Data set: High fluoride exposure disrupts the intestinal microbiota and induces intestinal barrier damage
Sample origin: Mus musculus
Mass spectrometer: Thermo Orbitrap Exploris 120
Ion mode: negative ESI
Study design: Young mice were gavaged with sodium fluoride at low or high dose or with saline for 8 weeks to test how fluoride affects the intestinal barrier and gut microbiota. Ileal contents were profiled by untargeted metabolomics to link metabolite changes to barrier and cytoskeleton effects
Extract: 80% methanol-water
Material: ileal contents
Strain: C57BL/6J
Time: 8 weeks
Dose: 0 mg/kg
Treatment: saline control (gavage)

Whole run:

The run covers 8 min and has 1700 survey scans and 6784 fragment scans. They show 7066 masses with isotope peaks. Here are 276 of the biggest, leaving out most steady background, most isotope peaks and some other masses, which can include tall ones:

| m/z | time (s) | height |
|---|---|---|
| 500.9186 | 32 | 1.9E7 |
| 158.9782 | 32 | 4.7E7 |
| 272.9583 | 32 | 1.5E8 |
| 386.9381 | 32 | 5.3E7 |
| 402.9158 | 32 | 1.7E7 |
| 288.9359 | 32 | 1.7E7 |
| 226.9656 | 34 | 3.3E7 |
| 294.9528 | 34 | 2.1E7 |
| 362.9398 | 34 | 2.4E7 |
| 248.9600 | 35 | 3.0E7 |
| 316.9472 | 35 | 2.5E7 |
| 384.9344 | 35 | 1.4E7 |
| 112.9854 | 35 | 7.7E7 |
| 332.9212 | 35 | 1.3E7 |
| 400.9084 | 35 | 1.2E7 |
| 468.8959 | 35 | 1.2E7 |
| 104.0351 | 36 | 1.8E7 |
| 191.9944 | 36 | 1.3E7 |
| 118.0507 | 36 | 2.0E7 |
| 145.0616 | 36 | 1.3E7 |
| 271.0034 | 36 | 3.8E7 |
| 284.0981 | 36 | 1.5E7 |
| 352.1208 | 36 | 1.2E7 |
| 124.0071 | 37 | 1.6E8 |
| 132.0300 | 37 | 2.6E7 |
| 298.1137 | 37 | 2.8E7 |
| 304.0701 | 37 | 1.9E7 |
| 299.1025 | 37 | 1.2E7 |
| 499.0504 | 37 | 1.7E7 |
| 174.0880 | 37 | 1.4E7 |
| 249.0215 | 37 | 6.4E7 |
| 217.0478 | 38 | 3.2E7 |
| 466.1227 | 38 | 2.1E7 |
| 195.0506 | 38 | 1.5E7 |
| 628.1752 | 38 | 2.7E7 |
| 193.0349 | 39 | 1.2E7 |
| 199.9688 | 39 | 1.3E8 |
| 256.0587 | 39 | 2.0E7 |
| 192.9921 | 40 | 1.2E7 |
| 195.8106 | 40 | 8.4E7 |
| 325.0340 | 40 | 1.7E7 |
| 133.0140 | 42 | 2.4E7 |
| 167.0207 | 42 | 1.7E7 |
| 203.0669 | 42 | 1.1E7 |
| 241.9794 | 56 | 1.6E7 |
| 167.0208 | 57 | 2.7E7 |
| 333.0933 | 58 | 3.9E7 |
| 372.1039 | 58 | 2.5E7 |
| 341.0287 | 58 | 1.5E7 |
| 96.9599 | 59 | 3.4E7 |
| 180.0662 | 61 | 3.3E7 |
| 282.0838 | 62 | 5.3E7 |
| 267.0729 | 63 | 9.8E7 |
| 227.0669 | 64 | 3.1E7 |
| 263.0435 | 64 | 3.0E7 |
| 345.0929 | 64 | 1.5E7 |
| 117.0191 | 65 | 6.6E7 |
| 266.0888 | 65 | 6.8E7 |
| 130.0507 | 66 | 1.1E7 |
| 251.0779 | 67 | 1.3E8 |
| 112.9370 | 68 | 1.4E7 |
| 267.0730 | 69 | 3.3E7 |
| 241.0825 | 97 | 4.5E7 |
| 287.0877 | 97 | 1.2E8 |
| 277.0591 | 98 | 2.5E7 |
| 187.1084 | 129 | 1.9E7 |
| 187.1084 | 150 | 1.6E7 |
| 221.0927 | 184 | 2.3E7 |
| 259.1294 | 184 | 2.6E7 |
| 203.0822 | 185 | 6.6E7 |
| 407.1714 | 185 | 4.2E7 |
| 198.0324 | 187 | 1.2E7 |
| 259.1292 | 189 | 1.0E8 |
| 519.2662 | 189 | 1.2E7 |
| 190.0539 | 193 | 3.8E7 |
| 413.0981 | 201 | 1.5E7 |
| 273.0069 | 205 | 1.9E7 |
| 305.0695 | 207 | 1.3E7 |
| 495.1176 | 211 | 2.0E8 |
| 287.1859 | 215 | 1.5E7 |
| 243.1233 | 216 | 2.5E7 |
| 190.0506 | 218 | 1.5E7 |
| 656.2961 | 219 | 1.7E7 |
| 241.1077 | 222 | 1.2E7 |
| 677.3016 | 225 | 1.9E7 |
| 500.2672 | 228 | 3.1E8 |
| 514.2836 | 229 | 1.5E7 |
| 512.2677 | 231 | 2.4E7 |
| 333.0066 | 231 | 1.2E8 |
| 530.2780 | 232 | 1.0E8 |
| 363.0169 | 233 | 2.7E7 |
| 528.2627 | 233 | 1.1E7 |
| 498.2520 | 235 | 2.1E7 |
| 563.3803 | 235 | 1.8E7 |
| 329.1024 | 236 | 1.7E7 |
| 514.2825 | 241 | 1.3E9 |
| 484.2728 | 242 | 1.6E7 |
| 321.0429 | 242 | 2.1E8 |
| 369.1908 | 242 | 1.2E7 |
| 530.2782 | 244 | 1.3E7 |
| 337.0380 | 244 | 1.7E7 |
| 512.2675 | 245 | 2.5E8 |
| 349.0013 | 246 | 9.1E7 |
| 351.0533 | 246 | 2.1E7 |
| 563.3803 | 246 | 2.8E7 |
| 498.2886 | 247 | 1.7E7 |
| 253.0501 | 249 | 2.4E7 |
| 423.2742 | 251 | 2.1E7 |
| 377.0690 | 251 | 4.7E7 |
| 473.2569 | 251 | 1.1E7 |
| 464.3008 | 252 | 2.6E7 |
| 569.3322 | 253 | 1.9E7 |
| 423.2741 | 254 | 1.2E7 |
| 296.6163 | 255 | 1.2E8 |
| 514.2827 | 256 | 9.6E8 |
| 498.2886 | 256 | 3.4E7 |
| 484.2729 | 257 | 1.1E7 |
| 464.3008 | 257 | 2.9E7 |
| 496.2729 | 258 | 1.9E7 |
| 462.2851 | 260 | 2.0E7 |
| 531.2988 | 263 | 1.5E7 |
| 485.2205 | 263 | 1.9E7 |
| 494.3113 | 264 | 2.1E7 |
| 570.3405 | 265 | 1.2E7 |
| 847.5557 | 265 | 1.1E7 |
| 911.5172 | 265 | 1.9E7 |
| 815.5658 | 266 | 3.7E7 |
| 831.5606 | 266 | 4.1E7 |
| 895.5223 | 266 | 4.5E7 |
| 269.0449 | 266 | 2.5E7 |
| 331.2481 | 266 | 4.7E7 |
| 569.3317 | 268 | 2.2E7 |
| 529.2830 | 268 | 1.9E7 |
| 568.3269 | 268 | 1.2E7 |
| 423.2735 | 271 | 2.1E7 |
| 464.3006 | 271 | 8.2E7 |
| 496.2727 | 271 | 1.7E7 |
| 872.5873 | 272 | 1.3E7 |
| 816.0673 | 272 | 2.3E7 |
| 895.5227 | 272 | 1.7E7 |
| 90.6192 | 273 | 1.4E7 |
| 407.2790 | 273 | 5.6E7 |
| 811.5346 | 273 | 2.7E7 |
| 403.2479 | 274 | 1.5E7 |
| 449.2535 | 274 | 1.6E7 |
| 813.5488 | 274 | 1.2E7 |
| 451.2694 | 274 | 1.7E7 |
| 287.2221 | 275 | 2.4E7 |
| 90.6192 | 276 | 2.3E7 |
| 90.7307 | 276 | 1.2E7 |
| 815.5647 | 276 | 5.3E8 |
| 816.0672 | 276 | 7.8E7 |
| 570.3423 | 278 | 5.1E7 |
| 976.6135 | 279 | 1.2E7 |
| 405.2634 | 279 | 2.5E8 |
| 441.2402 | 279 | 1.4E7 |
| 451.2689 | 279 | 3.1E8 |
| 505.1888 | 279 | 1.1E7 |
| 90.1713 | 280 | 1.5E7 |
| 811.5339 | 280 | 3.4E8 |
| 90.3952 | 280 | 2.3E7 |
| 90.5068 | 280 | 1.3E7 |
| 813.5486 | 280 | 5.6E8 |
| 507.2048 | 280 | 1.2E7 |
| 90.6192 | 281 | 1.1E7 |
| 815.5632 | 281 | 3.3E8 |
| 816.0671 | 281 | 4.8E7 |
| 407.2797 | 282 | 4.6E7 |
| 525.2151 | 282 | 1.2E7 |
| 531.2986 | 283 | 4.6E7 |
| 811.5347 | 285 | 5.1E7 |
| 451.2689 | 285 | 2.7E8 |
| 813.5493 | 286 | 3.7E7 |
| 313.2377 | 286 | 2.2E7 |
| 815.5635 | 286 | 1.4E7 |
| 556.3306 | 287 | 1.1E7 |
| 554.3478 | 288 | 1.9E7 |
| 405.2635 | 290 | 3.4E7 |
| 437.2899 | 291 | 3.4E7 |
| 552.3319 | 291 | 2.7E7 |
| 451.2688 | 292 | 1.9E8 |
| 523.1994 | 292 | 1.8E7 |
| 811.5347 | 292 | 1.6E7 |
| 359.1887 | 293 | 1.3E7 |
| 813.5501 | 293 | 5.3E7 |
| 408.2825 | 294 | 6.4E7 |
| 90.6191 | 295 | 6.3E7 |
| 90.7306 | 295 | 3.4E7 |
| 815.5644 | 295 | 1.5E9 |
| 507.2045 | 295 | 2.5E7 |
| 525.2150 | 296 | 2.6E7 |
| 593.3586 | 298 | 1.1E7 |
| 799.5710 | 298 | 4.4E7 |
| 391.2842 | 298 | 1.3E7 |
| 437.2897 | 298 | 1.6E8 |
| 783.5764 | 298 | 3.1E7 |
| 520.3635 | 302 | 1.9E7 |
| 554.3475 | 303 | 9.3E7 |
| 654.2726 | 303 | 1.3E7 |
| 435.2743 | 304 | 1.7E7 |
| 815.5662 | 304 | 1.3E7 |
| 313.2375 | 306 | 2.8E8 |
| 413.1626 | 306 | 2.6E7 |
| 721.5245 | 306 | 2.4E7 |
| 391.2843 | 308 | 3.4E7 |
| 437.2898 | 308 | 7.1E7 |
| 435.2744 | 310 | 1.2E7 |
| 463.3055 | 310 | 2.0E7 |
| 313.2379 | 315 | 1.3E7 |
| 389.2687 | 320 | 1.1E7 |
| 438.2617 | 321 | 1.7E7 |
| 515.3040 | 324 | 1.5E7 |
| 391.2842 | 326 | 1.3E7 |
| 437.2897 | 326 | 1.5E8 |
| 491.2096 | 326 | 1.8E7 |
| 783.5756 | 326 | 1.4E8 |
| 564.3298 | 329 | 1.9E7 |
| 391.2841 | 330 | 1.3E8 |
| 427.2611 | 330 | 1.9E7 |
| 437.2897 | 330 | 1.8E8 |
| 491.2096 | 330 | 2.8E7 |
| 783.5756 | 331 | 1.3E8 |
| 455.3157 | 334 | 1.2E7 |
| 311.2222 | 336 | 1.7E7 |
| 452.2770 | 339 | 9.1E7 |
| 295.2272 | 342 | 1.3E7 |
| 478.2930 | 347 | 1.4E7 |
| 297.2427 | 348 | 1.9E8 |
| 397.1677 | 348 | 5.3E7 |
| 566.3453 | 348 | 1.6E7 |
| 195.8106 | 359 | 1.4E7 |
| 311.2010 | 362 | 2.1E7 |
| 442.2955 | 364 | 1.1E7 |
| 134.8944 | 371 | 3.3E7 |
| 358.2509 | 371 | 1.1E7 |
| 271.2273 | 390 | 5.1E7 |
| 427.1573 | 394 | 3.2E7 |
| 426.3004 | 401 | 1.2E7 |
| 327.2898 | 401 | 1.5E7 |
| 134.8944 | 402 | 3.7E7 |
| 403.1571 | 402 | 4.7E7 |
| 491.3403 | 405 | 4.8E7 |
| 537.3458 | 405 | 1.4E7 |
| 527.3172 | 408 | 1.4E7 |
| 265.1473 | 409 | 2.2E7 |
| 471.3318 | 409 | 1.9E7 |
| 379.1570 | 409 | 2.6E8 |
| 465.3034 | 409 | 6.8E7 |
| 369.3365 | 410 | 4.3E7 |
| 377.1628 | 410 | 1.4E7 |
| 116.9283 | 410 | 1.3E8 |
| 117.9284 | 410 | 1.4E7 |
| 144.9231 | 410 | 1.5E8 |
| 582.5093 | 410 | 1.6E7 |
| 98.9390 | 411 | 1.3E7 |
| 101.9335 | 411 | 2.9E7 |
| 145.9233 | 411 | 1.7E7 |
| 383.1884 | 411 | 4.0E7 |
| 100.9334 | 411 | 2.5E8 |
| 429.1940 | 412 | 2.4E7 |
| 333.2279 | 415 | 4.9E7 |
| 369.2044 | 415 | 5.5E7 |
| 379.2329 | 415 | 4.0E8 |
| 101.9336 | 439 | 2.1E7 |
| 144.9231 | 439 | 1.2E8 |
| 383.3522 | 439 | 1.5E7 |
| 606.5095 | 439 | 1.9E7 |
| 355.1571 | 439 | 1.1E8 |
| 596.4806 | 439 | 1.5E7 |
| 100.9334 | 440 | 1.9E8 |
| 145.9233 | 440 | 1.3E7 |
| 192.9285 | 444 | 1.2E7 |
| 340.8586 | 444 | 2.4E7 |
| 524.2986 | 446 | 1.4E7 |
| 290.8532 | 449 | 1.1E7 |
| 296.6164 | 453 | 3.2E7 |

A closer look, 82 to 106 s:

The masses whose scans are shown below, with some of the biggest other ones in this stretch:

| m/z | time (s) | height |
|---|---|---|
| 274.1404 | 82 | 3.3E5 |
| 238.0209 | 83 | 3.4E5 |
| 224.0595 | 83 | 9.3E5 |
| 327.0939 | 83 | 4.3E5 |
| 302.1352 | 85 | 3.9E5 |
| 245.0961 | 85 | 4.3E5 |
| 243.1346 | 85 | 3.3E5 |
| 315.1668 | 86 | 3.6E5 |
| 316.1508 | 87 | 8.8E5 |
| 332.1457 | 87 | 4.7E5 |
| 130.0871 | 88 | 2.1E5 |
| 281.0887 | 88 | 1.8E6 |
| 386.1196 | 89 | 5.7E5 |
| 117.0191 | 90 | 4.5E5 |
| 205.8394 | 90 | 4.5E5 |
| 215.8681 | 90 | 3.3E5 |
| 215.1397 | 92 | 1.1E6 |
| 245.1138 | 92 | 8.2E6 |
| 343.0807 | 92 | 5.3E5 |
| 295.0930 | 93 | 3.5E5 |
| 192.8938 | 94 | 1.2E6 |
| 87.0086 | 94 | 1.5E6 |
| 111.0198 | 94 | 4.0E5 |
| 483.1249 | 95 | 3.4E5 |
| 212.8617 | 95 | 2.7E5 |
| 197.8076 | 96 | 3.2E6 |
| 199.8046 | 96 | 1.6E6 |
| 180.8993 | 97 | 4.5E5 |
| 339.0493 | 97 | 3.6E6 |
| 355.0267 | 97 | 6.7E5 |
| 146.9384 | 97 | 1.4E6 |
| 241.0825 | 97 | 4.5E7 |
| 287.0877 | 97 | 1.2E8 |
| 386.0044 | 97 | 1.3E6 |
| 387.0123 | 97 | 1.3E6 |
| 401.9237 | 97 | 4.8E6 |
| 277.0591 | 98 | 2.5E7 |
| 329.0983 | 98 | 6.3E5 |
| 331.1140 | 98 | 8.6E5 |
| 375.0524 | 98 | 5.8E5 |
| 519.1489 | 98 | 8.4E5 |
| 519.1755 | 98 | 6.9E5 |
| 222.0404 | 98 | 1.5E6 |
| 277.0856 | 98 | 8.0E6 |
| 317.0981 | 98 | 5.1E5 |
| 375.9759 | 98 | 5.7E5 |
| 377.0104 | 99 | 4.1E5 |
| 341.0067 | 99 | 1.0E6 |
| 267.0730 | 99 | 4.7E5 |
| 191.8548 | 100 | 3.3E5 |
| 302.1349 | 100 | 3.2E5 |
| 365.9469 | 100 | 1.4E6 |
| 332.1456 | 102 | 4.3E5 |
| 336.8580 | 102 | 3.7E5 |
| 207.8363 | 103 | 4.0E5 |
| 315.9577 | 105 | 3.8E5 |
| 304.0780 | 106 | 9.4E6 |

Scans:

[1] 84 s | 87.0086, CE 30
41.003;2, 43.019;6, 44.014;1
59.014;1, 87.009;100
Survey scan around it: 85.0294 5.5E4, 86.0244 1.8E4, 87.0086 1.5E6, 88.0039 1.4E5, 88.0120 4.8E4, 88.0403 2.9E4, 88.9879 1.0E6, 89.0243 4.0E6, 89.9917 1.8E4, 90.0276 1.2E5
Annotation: Composition C3H3O3-; not identified further.
Fragment ions: 41.003 = C2HO-; 43.019 = C2H3O-; 59.014 = C2H3O2-; 87.009 = C3H3O3- precursor

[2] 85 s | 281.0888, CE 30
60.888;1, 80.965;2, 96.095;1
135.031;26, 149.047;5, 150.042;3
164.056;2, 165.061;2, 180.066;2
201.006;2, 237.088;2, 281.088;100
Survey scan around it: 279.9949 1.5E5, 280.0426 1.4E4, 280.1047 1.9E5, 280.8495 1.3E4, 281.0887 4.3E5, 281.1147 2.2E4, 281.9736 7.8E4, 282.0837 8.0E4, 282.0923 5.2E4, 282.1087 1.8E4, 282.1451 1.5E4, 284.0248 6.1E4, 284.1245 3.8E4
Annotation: Likely formula C11H14N4O5 ([M-H]-, ion C11H13N4O5-).
Fragment ions: 135.031 = C5H3N4O-; 149.047 = C6H5N4O-; 150.042 = C7H6N2O2-•; 164.056 = C5H10NO5-; 180.066 = C9H10NO3-; 281.088 = C11H13N4O5- precursor

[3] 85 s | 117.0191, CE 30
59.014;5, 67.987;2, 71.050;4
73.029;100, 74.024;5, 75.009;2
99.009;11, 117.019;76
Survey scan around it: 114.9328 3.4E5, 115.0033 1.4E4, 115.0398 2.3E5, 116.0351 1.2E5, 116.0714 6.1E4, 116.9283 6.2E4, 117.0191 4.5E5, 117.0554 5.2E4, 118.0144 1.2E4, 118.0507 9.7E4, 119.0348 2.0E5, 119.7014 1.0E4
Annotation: Composition C4H5O4-; not identified further.
Fragment ions: 59.014 = C2H3O2-; 73.029 = C3H5O2-; 99.009 = C4H3O3-; 117.019 = C4H5O4- precursor

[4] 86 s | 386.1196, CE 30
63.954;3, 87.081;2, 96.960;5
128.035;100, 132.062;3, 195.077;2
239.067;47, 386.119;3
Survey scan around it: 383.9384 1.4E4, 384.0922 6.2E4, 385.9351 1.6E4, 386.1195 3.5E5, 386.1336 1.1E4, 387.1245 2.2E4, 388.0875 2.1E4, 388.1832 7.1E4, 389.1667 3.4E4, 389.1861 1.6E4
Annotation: Composition C15H20N3O9-; not identified further.
Fragment ions: 128.035 = C5H6NO3-; 239.067 = C10H11N2O5-; 386.119 = C15H20N3O9- precursor

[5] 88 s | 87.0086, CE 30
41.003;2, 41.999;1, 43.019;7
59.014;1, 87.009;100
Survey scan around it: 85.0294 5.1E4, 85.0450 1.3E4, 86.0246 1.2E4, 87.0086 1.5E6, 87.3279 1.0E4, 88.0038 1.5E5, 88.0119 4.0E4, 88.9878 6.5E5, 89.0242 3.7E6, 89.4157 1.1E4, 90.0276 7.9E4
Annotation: Composition C3H3O3-; not identified further.
Fragment ions: 41.003 = C2HO-; 43.019 = C2H3O-; 59.014 = C2H3O2-; 87.009 = C3H3O3- precursor

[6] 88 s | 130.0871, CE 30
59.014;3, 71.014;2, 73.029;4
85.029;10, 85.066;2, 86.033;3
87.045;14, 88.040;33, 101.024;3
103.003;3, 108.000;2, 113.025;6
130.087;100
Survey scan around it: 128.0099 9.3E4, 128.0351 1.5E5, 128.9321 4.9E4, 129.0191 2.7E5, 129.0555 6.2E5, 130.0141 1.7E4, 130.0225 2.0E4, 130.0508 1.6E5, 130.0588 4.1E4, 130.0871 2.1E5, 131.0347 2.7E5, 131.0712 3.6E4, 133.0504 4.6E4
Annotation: Composition C6H12NO2-; not identified further. Class: Carboxylic acids and derivatives. May be an in-source fragment.
Fragment ions: 59.014 = C2H3O2-; 71.014 = C3H3O2-; 73.029 = C3H5O2-; 85.029 = C4H5O2-; 85.066 = C5H9O-; 87.045 = C4H7O2-; 88.040 = C3H6NO2-; 130.087 = C6H12NO2- precursor

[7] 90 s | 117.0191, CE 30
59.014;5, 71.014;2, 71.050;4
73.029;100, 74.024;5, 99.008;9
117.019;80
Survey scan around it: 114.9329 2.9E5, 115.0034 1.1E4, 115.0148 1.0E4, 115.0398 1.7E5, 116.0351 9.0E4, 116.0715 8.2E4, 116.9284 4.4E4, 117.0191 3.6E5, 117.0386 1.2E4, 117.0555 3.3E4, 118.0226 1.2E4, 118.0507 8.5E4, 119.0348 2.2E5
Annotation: Composition C4H5O4-; not identified further.
Fragment ions: 59.014 = C2H3O2-; 73.029 = C3H5O2-; 99.008 = C4H3O3-; 117.019 = C4H5O4- precursor

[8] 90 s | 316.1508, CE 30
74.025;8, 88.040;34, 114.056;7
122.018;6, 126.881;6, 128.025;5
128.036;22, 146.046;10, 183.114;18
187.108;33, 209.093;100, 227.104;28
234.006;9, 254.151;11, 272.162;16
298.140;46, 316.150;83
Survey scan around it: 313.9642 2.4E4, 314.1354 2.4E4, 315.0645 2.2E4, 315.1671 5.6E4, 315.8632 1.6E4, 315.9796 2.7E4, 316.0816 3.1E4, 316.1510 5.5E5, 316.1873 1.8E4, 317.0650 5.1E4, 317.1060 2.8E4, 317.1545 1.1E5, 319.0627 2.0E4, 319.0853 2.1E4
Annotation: Likely formula C13H23N3O6 ([M-H]-, ion C13H22N3O6-).
Candidates for C13H23N3O6 [M-H]-, with the chance of each: Glu-Val-Ala, CC(NC(=O)C(NC(=O)C(N)CCC(=O)O)C(C)C)C(=O)O 34%; not listed 66%
Fragment ions: 74.025 = C2H4NO2-; 88.040 = C3H6NO2-; 114.056 = C5H8NO2-; 128.036 = C5H6NO3-; 146.046 = C5H8NO4-; 183.114 = C9H15N2O2-; 187.108 = C8H15N2O3-; 209.093 = C10H13N2O3-; 227.104 = C10H15N2O4-; 254.151 = C12H20N3O3-; 272.162 = C12H22N3O4-; 298.140 = C13H20N3O5-; 316.150 = C13H22N3O6- precursor

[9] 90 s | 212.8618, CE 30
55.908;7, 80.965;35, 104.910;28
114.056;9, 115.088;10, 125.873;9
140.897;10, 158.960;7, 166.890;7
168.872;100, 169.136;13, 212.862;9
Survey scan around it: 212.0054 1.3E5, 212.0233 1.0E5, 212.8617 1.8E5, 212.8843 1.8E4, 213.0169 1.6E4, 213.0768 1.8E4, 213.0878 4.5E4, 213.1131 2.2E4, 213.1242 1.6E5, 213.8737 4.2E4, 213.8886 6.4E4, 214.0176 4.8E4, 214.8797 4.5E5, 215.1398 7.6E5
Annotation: Reads as inorganic or metal-containing ion. The spectrum may be mixed.

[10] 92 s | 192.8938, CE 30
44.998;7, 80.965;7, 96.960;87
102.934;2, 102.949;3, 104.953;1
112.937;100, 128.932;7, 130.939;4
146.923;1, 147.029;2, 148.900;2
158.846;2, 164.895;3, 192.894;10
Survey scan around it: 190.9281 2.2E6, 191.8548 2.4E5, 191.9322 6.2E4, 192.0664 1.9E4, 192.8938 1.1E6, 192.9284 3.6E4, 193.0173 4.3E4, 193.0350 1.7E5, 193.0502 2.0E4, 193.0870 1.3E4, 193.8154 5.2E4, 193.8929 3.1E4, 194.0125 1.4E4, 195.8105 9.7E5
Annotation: Reads as inorganic or metal-containing ion.

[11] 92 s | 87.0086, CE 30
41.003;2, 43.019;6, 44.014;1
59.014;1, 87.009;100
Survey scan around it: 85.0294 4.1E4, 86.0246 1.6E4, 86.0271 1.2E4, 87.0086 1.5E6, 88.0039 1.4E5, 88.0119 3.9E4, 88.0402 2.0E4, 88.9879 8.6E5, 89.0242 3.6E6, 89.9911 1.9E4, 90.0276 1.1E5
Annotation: Composition C3H3O3-; not identified further.
Fragment ions: 41.003 = C2HO-; 43.019 = C2H3O-; 59.014 = C2H3O2-; 87.009 = C3H3O3- precursor

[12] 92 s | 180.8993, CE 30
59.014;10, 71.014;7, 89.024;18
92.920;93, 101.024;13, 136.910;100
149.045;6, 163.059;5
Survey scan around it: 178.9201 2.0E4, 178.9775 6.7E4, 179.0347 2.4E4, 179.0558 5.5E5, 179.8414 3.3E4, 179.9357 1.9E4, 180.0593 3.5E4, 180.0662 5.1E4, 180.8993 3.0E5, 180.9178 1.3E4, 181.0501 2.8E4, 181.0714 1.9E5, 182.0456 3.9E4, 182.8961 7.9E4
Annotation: Reads as inorganic or metal-containing ion. A better scan would help confirm this.

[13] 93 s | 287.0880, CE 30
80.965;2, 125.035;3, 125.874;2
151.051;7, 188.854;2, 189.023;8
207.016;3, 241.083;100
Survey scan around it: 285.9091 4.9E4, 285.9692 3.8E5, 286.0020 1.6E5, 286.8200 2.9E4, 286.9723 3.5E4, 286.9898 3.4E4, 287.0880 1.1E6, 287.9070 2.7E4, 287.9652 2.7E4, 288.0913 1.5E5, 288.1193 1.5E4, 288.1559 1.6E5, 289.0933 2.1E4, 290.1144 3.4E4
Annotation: Composition C11H15N2O7-; not identified further. Class: Pyrimidine nucleosides.
Fragment ions: 151.051 = C7H7N2O2-; 241.083 = C10H13N2O5-

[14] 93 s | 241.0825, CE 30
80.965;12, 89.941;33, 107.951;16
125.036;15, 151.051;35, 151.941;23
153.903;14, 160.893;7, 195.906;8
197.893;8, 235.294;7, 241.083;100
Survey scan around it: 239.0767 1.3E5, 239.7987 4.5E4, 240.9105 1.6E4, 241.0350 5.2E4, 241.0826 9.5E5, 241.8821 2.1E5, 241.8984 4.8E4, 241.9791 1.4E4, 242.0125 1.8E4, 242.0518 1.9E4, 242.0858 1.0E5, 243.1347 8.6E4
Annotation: Appears at about the same time as scan 13, and the two masses fit one molecule, C10H14N2O5, as [M+HCOO]- there and [M-H]- here. [M-H]- of C10H14N2O5; best candidate, uncertain: Thymidine, Cc1cn(C2CC(O)C(CO)O2)c(=O)[nH]c1=O.

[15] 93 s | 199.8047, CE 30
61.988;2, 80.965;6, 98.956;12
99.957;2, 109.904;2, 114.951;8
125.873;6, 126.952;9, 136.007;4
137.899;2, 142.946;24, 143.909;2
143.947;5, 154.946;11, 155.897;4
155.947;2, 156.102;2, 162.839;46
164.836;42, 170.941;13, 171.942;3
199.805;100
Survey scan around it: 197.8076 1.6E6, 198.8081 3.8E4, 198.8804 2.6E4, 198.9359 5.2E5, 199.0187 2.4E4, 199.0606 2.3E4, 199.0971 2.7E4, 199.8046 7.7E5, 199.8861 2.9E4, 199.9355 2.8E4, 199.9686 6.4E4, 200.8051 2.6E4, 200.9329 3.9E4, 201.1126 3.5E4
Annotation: Reads as inorganic or metal-containing ion.

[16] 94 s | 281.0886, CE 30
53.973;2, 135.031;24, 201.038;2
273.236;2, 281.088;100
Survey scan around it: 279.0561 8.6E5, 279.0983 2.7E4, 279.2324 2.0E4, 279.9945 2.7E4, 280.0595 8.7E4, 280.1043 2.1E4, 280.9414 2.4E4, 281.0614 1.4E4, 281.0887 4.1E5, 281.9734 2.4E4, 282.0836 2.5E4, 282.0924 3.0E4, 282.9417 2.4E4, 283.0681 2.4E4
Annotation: Likely formula C11H14N4O5 ([M-H]-, ion C11H13N4O5-).
Candidates for C11H14N4O5 [M-H]-, with the chance of each: 2'-O-Methylinosine, COC1C(O)C(CO)OC1n1cnc2c(O)ncnc21 28%; not listed 72%
Fragment ions: 135.031 = C5H3N4O-; 281.088 = C11H13N4O5- precursor

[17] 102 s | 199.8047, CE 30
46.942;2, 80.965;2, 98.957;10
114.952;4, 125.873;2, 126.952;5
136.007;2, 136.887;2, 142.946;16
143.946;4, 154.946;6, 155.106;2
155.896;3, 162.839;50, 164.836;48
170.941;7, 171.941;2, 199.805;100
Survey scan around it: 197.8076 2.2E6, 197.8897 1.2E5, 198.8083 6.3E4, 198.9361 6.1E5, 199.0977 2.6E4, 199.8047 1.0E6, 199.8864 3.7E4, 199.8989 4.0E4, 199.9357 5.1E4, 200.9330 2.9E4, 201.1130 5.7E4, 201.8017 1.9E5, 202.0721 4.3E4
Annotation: Reads as inorganic or metal-containing ion.

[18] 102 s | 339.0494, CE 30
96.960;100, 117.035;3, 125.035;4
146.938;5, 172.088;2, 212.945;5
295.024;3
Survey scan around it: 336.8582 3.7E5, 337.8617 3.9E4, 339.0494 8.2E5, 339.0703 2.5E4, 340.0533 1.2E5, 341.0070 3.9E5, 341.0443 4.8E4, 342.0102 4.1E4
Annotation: Reads as inorganic or metal-containing ion.

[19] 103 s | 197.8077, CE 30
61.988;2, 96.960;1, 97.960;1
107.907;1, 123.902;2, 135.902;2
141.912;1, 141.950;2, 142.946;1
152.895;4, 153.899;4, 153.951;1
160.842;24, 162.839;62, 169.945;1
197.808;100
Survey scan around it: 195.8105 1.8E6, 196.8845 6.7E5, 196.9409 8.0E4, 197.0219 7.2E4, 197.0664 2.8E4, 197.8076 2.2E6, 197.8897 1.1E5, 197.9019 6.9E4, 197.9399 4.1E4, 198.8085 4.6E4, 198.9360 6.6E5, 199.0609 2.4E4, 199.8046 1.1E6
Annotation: Reads as inorganic or metal-containing ion.

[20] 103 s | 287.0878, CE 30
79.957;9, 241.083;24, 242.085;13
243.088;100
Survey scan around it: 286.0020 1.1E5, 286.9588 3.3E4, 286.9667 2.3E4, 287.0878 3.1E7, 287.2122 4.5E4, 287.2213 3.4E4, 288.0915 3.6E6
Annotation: Appears at about the same time as scan 14, and together they fit one molecule, C10H14N2O5, as [M-H]- there and [M+HCOO]- here. So this ion is probably C11H15N2O7-.

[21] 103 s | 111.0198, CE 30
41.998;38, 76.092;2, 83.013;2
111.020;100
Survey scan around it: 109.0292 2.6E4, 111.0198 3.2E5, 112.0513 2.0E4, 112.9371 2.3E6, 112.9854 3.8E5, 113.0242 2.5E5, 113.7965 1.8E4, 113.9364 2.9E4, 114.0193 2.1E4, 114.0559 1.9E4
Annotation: Likely formula C4H4N2O2 ([M-H]-, ion C4H3N2O2-).
Candidates for C4H4N2O2 [M-H]-, with the chance of each: Uracil, O=c1cc[nH]c(=O)[nH]1 7%; O=C1C=CC(=NO)N1 4%; not listed 89%
Fragment ions: 41.998 = CNO-; 111.020 = C4H3N2O2- precursor

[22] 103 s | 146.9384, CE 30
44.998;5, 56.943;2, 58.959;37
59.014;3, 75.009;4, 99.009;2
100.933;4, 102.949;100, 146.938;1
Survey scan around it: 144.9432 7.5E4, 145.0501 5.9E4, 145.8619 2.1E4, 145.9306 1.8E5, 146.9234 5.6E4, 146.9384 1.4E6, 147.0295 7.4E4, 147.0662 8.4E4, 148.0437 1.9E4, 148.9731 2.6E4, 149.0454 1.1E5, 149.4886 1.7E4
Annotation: Reads as iron adduct ion (FeC2H3O4-).

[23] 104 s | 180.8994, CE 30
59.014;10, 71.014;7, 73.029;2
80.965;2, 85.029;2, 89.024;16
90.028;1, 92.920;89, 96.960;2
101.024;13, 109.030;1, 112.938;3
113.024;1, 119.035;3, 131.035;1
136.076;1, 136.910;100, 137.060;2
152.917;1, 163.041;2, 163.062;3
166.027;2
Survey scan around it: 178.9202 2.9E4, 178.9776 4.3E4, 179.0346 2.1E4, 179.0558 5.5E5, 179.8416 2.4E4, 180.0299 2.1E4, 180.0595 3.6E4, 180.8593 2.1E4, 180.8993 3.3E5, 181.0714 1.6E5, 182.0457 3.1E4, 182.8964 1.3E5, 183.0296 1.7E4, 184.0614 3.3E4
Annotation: Reads as inorganic or metal-containing ion. A better scan would help confirm this.

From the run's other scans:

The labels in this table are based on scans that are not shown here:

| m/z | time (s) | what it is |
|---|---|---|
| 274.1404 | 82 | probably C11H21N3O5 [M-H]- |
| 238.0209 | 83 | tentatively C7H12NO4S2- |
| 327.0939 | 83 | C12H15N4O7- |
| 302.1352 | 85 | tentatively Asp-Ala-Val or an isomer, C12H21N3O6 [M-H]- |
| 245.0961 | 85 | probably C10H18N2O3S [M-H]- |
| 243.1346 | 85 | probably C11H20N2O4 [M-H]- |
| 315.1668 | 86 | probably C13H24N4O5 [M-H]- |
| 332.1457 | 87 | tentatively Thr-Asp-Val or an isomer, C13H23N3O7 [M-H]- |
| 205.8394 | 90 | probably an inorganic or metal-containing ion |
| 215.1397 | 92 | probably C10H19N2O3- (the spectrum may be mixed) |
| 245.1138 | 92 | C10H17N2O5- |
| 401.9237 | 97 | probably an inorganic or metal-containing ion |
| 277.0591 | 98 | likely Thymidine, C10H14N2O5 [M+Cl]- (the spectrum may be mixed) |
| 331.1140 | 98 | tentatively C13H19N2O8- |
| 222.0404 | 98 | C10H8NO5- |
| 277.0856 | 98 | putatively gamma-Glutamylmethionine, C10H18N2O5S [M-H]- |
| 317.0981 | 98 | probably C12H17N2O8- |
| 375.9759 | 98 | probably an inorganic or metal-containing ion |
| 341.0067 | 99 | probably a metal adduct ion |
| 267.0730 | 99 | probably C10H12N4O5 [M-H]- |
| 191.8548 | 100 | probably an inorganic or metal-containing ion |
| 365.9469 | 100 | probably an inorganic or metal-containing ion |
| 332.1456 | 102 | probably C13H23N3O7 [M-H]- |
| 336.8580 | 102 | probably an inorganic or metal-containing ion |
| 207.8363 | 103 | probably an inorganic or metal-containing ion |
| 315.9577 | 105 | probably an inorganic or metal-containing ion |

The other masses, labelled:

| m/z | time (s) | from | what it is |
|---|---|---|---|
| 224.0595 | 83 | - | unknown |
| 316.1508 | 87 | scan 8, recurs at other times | probably C13H23N3O6 [M-H]- (perhaps background, or a peak's tail) |
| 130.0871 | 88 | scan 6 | C6H12NO2- |
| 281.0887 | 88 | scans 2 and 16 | probably C11H14N4O5 [M-H]- |
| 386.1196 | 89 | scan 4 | C15H20N3O9- |
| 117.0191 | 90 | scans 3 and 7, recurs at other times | C4H5O4- (perhaps background, or a peak's tail) |
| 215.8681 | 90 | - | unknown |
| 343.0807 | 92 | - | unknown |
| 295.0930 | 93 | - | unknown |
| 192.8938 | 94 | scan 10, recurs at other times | probably an inorganic or metal-containing ion (perhaps background, or a peak's tail) |
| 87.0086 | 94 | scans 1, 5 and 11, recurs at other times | C3H3O3- (perhaps background, or a peak's tail) |
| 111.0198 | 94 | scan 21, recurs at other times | probably C4H4N2O2 [M-H]- (perhaps background, or a peak's tail) |
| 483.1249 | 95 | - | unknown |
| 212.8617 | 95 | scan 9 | probably an inorganic or metal-containing ion |
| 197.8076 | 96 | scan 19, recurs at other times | probably an inorganic or metal-containing ion (perhaps background, or a peak's tail) |
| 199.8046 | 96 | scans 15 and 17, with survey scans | probably an isotope peak of 197.8076 |
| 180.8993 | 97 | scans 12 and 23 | probably an inorganic or metal-containing ion |
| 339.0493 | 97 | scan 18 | probably an inorganic or metal-containing ion |
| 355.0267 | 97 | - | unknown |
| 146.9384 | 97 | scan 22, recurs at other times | probably an iron adduct ion (perhaps background, or a peak's tail) |
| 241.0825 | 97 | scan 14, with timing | probably [M-H]- of the molecule that gives 277.0591 (likely Thymidine) |
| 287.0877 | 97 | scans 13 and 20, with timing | probably [M+HCOO]- of the molecule that gives 277.0591 (likely Thymidine) |
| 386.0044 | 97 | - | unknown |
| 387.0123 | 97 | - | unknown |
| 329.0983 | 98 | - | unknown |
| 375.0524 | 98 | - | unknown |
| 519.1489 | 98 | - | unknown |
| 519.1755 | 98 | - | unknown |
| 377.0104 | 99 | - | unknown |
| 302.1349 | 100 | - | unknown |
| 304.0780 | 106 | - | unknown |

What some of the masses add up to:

- At 98 s, 3 masses probably come from one molecule, likely Thymidine (C10H14N2O5): 277.0591 [M+Cl]-, 241.0825 [M-H]- and 287.0877 [M+HCOO]-.